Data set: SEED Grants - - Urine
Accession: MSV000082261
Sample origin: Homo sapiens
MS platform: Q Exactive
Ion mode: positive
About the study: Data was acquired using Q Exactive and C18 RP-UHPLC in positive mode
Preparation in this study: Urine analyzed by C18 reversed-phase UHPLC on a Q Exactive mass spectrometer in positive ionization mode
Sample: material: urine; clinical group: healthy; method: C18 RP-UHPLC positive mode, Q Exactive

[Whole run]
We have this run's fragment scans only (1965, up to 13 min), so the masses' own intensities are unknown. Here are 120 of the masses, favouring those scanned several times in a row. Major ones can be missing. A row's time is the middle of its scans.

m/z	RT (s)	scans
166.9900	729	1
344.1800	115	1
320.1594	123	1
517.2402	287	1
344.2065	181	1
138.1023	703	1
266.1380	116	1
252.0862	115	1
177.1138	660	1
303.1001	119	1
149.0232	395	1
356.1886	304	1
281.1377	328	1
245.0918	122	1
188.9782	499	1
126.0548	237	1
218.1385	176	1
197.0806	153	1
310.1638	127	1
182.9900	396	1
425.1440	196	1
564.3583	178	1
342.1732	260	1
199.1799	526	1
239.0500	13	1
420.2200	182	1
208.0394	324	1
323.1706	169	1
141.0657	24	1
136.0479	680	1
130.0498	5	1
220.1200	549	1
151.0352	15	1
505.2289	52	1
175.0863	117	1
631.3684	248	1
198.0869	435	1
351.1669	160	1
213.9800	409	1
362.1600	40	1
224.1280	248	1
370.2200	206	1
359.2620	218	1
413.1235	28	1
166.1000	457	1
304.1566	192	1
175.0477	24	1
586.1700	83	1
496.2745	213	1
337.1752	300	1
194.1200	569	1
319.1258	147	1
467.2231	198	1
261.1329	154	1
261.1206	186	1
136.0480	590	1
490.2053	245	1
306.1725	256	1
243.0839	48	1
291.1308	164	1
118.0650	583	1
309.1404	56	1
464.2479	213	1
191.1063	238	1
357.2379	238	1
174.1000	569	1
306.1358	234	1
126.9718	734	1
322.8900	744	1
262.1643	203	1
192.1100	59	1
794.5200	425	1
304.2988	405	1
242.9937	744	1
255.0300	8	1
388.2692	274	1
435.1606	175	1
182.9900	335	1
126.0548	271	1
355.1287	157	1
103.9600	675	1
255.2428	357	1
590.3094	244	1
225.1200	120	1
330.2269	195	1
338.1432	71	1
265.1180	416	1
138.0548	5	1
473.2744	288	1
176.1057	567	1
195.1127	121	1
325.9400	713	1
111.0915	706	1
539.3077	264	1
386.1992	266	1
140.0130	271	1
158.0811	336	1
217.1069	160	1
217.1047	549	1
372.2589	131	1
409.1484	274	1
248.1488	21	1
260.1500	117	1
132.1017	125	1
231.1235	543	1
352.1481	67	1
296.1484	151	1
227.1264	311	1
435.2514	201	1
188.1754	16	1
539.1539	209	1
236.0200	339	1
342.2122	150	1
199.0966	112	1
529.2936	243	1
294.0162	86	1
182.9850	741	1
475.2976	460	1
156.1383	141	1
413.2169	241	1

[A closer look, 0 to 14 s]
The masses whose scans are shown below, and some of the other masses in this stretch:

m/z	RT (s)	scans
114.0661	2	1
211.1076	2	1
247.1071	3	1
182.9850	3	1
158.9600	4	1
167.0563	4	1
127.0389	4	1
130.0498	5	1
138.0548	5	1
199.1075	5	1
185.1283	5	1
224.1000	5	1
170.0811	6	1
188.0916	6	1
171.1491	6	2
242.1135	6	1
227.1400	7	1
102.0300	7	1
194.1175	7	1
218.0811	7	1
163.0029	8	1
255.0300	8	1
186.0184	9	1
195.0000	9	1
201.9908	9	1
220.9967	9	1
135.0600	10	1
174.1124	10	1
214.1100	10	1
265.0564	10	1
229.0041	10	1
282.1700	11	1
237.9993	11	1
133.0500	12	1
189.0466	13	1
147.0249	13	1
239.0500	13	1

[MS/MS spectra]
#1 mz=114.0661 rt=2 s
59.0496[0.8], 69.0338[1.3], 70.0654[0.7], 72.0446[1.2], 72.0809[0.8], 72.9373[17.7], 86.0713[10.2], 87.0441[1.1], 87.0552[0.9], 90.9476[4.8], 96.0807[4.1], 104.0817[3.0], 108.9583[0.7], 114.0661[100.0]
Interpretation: [M+H]+ of C4H7N3O; best candidate, uncertain: Creatinine, CN1CC(=O)NC1=N.

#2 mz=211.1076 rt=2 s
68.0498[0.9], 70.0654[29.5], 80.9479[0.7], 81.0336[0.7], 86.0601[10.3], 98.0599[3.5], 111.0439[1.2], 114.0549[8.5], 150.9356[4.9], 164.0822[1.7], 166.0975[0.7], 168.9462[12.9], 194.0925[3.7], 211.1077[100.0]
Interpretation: Tentatively Cyclic-Pro-hyp, O=C1C2CC(O)CN2C(=O)C2CCCN12 or a related isomer (C10H14N2O3, [M+H]+). Likely class: Carboxylic acids and derivatives.
Peaks: m/z 70.0654 C4H8N+ | m/z 86.0601 C4H8NO+ | m/z 98.0599 C5H8NO+ | m/z 111.0439 C6H7O2+ | m/z 114.0549 C5H8NO2+ | m/z 211.1077 C10H15N2O3+ precursor

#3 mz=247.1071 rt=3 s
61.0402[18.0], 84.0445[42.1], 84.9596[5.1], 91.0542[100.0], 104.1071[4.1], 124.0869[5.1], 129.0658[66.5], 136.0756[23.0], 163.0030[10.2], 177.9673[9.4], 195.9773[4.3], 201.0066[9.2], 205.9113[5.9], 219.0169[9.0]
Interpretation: [M+H]+ of C13H14N2O3. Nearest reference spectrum Antineoplaston A10, O=C1CCC(NC(=O)Cc2ccccc2)C(=O)N1; the fit is partial, so an isomer is as likely. Belongs to Carboxylic acids and derivatives.
Peaks: m/z 84.0445 C4H6NO+ | m/z 91.0542 C7H7+ | m/z 129.0658 C5H9N2O2+ | m/z 136.0756 C8H10NO+

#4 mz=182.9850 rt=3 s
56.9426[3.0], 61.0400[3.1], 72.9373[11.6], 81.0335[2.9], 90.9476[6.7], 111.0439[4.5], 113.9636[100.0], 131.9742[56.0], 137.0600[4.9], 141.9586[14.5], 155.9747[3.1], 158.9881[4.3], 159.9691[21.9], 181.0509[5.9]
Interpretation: Reads as inorganic or metal-containing ion.

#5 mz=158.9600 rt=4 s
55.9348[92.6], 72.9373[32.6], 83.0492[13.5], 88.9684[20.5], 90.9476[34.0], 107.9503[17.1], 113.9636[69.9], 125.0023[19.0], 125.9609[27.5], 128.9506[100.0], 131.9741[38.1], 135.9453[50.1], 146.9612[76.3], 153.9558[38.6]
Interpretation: Reads as inorganic or metal-containing ion.

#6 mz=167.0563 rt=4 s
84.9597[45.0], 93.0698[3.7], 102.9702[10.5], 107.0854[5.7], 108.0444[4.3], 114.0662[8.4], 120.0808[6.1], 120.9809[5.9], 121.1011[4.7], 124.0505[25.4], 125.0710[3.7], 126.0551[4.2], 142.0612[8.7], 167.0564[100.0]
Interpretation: Likely formula C6H6N4O2 ([M+H]+, ion C6H7N4O2+).

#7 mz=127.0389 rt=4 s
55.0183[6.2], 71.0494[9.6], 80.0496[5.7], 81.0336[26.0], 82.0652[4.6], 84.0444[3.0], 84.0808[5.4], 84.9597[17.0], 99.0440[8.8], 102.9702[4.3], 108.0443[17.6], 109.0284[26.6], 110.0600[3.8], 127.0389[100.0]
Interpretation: Mass differences fit H2O to 109.0284, CO to 99.0440, CH2O2 to 81.0336. Fragments with one fitting formula: 109.0284 C6H5O2+, 99.0440 C5H7O2+, 81.0336 C5H5O+, 71.0494 C4H7O+, 55.0183 C3H3O+.

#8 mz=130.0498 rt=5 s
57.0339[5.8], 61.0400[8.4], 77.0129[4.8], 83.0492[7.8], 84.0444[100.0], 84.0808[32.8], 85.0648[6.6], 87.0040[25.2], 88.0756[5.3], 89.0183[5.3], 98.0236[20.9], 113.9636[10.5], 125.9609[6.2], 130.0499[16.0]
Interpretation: Likely formula C5H7NO3 ([M+H]+, ion C5H8NO3+).
Peaks: m/z 57.0339 C3H5O+ | m/z 84.0444 C4H6NO+ | m/z 98.0236 C4H4NO2+ | m/z 130.0499 C5H8NO3+ precursor

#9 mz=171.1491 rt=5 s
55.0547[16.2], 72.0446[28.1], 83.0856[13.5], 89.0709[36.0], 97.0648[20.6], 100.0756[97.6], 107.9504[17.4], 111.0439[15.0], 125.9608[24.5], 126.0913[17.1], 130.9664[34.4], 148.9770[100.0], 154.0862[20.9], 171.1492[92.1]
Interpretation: The ion is C9H19N2O+. This scan alone may not settle the call.

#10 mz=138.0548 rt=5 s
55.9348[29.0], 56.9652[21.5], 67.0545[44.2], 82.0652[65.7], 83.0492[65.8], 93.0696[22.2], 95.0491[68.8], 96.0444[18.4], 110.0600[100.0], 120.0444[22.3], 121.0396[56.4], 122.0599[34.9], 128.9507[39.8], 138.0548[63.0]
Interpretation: The ion is C7H8NO2+.
Peaks: m/z 67.0545 C5H7+ | m/z 82.0652 C5H8N+ | m/z 83.0492 C5H7O+ | m/z 95.0491 C6H7O+ | m/z 96.0444 C5H6NO+ | m/z 110.0600 C6H8NO+ | m/z 120.0444 C7H6NO+ | m/z 138.0548 C7H8NO2+ precursor

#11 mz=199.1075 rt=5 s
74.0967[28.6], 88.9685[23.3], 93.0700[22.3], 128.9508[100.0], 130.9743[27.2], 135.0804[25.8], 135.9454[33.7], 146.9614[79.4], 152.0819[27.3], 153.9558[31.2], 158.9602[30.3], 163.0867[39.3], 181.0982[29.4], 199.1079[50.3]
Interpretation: Best ion formula, uncertain: C9H15N2O3+. Some main peaks are unassigned, so the spectrum may be mixed.

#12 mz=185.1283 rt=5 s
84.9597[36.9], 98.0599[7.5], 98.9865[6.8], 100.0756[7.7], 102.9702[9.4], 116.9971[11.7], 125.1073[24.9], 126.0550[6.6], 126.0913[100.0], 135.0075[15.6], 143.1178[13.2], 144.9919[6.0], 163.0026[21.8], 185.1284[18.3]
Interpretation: Likely formula C9H16N2O2 ([M+H]+, ion C9H17N2O2+).
Possible structures for C9H16N2O2 [M+H]+ (probability): N-[3-(2-oxopyrrolidin-1-yl)propyl]acetamide, CC(=O)NCCCN1CCCC1=O: 0.46 | something else: 0.54
Peaks: m/z 98.0599 C5H8NO+ | m/z 100.0756 C5H10NO+ | m/z 125.1073 C7H13N2+ | m/z 126.0550 C6H8NO2+ | m/z 126.0913 C7H12NO+ | m/z 143.1178 C7H15N2O+ | m/z 185.1284 C9H17N2O2+ precursor

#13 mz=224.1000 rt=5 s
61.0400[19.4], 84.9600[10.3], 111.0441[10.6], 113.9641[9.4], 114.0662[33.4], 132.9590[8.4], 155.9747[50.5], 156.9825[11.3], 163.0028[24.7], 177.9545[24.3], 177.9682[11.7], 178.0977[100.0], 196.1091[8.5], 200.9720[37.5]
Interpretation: Fragments with one fitting formula: 114.0662 C4H8N3O+, 111.0441 C6H7O2+.

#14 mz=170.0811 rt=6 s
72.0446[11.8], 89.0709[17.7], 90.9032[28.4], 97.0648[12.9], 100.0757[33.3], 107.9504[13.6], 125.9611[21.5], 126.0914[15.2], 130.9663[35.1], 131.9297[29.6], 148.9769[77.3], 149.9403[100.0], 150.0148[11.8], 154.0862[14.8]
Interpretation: Reads as inorganic or metal-containing ion.

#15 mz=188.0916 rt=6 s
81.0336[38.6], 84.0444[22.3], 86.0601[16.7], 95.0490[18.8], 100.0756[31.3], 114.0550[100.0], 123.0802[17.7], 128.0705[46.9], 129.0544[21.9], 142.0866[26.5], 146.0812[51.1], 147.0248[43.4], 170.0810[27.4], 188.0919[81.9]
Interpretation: Likely formula C8H13NO4 ([M+H]+, ion C8H14NO4+).
Peaks: m/z 81.0336 C5H5O+ | m/z 84.0444 C4H6NO+ | m/z 86.0601 C4H8NO+ | m/z 95.0490 C6H7O+ | m/z 100.0756 C5H10NO+ | m/z 114.0550 C5H8NO2+ | m/z 128.0705 C6H10NO2+ | m/z 129.0544 C6H9O3+ | m/z 142.0866 C7H12NO2+ | m/z 146.0812 C6H12NO3+ | m/z 170.0810 C8H12NO3+ | m/z 188.0919 C8H14NO4+ precursor

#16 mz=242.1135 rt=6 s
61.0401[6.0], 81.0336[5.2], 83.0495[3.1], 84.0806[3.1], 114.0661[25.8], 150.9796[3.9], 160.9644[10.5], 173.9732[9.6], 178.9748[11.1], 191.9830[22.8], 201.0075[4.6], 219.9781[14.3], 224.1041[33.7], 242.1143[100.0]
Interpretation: Mass differences fit H2O to 224.1041. Fragments with one fitting formula: 114.0661 C4H8N3O+, 84.0806 C5H10N+, 83.0495 C5H7O+, 81.0336 C5H5O+.

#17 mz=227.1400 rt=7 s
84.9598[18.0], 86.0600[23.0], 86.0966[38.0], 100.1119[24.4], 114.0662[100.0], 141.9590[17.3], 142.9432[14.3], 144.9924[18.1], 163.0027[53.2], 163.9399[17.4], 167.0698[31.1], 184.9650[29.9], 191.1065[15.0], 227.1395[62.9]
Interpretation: Fragments with one fitting formula: 100.1119 C6H14N+, 86.0966 C5H12N+, 86.0600 C4H8NO+. Commonly read as 86.0966 (leucine or isoleucine immonium), though other structures fit.

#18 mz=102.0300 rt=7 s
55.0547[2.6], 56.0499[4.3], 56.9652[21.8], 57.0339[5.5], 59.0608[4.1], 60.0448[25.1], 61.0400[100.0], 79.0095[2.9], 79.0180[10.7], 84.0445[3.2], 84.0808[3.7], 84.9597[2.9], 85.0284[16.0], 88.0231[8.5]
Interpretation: Fragments with one fitting formula: 85.0284 C4H5O2+, 57.0339 C3H5O+.

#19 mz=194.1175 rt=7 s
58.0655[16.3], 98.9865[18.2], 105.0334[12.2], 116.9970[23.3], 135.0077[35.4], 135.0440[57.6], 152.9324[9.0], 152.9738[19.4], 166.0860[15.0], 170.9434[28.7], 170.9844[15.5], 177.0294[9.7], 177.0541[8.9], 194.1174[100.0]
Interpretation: The ion is C11H16NO2+.

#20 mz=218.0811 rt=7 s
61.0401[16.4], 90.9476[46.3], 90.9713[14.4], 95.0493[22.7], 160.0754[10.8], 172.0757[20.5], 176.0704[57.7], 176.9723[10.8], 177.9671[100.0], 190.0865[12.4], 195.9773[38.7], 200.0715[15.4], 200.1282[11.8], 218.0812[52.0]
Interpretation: Best ion formula, uncertain: C12H12NO3+. Some main peaks are unassigned, so the spectrum may be mixed.

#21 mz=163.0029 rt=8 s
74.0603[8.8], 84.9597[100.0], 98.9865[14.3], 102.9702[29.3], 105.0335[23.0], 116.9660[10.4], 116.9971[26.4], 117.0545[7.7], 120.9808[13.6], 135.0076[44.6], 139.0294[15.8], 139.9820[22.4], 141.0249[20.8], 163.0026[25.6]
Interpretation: Probably not a sample metabolite as such: calcium adduct ion, CaC3H6N3ONa+.

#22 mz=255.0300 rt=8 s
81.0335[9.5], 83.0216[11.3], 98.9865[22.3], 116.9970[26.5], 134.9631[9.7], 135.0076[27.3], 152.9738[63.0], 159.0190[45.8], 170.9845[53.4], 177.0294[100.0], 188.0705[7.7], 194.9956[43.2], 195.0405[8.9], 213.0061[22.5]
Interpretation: Reads as inorganic or metal-containing ion. This scan alone may not settle the call.

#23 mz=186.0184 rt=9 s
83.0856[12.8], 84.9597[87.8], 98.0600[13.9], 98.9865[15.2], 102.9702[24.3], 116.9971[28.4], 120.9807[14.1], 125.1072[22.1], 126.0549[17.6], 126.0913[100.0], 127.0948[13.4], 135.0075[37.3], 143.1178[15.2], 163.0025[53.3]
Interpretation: No annotation.

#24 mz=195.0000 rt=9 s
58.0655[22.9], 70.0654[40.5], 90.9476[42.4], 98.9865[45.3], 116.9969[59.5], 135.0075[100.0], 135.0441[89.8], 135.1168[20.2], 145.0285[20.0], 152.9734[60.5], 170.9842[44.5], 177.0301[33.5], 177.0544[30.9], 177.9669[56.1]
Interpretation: Probably not a sample metabolite as such: calcium adduct ion, CaC4H11O4S+.

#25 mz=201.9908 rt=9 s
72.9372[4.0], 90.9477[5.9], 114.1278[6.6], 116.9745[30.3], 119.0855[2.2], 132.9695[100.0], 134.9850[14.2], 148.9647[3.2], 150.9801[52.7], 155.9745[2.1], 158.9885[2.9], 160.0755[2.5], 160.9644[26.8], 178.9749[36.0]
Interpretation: Reads as inorganic or metal-containing ion.

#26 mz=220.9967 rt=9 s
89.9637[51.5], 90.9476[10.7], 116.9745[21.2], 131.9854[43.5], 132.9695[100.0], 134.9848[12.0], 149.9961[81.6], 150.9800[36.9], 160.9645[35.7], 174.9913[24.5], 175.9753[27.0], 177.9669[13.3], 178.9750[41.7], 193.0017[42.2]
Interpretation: Reads as inorganic or metal-containing ion.

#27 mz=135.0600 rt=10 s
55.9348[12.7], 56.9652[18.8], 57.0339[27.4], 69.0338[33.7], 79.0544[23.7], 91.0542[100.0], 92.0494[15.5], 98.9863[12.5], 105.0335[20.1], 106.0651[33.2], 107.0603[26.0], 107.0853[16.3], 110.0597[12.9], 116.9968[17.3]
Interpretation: Fragments with one fitting formula: 57.0339 C3H5O+.

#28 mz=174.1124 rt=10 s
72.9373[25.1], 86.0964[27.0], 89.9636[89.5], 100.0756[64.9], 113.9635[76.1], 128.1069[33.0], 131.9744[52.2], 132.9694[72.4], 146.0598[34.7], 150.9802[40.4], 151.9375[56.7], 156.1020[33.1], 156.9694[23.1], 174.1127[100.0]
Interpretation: Likely formula C8H15NO3 ([M+H]+, ion C8H16NO3+). Some main peaks are unassigned, so the spectrum may be mixed.

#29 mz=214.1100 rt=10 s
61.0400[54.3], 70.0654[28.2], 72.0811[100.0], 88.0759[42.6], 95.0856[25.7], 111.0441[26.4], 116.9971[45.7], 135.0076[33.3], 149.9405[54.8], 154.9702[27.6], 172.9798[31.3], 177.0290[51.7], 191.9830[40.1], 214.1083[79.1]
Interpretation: Fragments with one fitting formula: 95.0856 C7H11+, 72.0811 C4H10N+, 70.0654 C4H8N+. Commonly read as 70.0654 (proline immonium), though other structures fit.

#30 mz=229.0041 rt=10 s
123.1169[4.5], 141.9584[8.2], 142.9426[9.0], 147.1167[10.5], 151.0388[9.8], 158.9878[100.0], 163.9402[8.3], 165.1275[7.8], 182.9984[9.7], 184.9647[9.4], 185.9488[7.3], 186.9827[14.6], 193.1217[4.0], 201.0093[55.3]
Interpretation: Mass differences fit CO to 201.0093.

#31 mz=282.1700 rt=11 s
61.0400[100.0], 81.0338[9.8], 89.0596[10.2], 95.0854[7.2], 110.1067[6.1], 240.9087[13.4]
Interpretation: Fragments with one fitting formula: 95.0854 C7H11+, 89.0596 C4H9O2+, 81.0338 C5H5O+.

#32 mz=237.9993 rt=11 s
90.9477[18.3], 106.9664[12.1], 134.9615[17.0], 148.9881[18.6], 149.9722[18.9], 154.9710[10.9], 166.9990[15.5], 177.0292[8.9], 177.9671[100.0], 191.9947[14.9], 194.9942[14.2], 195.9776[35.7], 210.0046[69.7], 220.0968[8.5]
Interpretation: Reads as inorganic or metal-containing ion.

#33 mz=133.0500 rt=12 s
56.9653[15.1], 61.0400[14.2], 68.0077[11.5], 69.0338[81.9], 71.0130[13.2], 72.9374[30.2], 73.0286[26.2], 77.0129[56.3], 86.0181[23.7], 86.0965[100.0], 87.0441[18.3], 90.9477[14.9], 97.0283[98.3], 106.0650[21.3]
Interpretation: Mass differences fit 2 H2O to 97.0283, CH2O2 to 87.0441, C2H4O2 to 73.0286, CH2O2 + H2O to 69.0338. Fragments with one fitting formula: 87.0441 C4H7O2+, 73.0286 C3H5O2+, 71.0130 C3H3O2+, 69.0338 C4H5O+.

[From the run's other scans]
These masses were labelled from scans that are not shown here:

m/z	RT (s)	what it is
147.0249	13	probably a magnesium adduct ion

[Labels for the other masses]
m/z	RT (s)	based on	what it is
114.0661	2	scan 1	tentatively Creatinine, C4H7N3O [M+H]+
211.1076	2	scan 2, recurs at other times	tentatively Cyclic-Pro-hyp or an isomer, C10H14N2O3 [M+H]+ (perhaps background, or a peak's tail)
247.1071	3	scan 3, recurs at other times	tentatively Antineoplaston A10 or an isomer, C13H14N2O3 [M+H]+ (perhaps background, or a peak's tail)
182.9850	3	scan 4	probably an inorganic or metal-containing ion
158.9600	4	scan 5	probably an inorganic or metal-containing ion
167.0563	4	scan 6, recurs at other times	probably C6H6N4O2 [M+H]+ (perhaps background, or a peak's tail)
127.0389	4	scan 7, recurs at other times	no label (perhaps background, or a peak's tail)
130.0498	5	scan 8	probably C5H7NO3 [M+H]+
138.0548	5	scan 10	C7H8NO2+
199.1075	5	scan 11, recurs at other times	tentatively C9H15N2O3+ (the spectrum may be mixed) (perhaps background, or a peak's tail)
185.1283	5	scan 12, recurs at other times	probably C9H16N2O2 [M+H]+ (perhaps background, or a peak's tail)
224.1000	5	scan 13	no label
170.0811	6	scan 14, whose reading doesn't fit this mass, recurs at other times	no label (perhaps background, or a peak's tail)
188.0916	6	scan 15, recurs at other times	probably C8H13NO4 [M+H]+ (perhaps background, or a peak's tail)
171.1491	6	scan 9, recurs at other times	probably C9H19N2O+ (perhaps background, or a peak's tail)
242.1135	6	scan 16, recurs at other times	no label (perhaps background, or a peak's tail)
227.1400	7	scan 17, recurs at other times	no label (perhaps background, or a peak's tail)
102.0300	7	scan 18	no label
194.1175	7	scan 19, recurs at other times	probably C11H16NO2+ (perhaps background, or a peak's tail)
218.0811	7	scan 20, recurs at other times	tentatively C12H12NO3+ (the spectrum may be mixed) (perhaps background, or a peak's tail)
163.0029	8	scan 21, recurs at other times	probably a calcium adduct ion (perhaps background, or a peak's tail)
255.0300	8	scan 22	probably an inorganic or metal-containing ion
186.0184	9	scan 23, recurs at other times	no label (perhaps background, or a peak's tail)
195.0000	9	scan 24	probably a calcium adduct ion
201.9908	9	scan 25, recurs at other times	probably an inorganic or metal-containing ion (perhaps background, or a peak's tail)
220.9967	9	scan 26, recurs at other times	probably an inorganic or metal-containing ion (perhaps background, or a peak's tail)
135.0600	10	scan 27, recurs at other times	no label (perhaps background, or a peak's tail)
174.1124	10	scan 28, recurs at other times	probably C8H15NO3 [M+H]+ (the spectrum may be mixed) (perhaps background, or a peak's tail)
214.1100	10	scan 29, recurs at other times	no label (perhaps background, or a peak's tail)
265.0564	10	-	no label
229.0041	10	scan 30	no label
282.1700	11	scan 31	no label
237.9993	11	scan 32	probably an inorganic or metal-containing ion
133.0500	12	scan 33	no label
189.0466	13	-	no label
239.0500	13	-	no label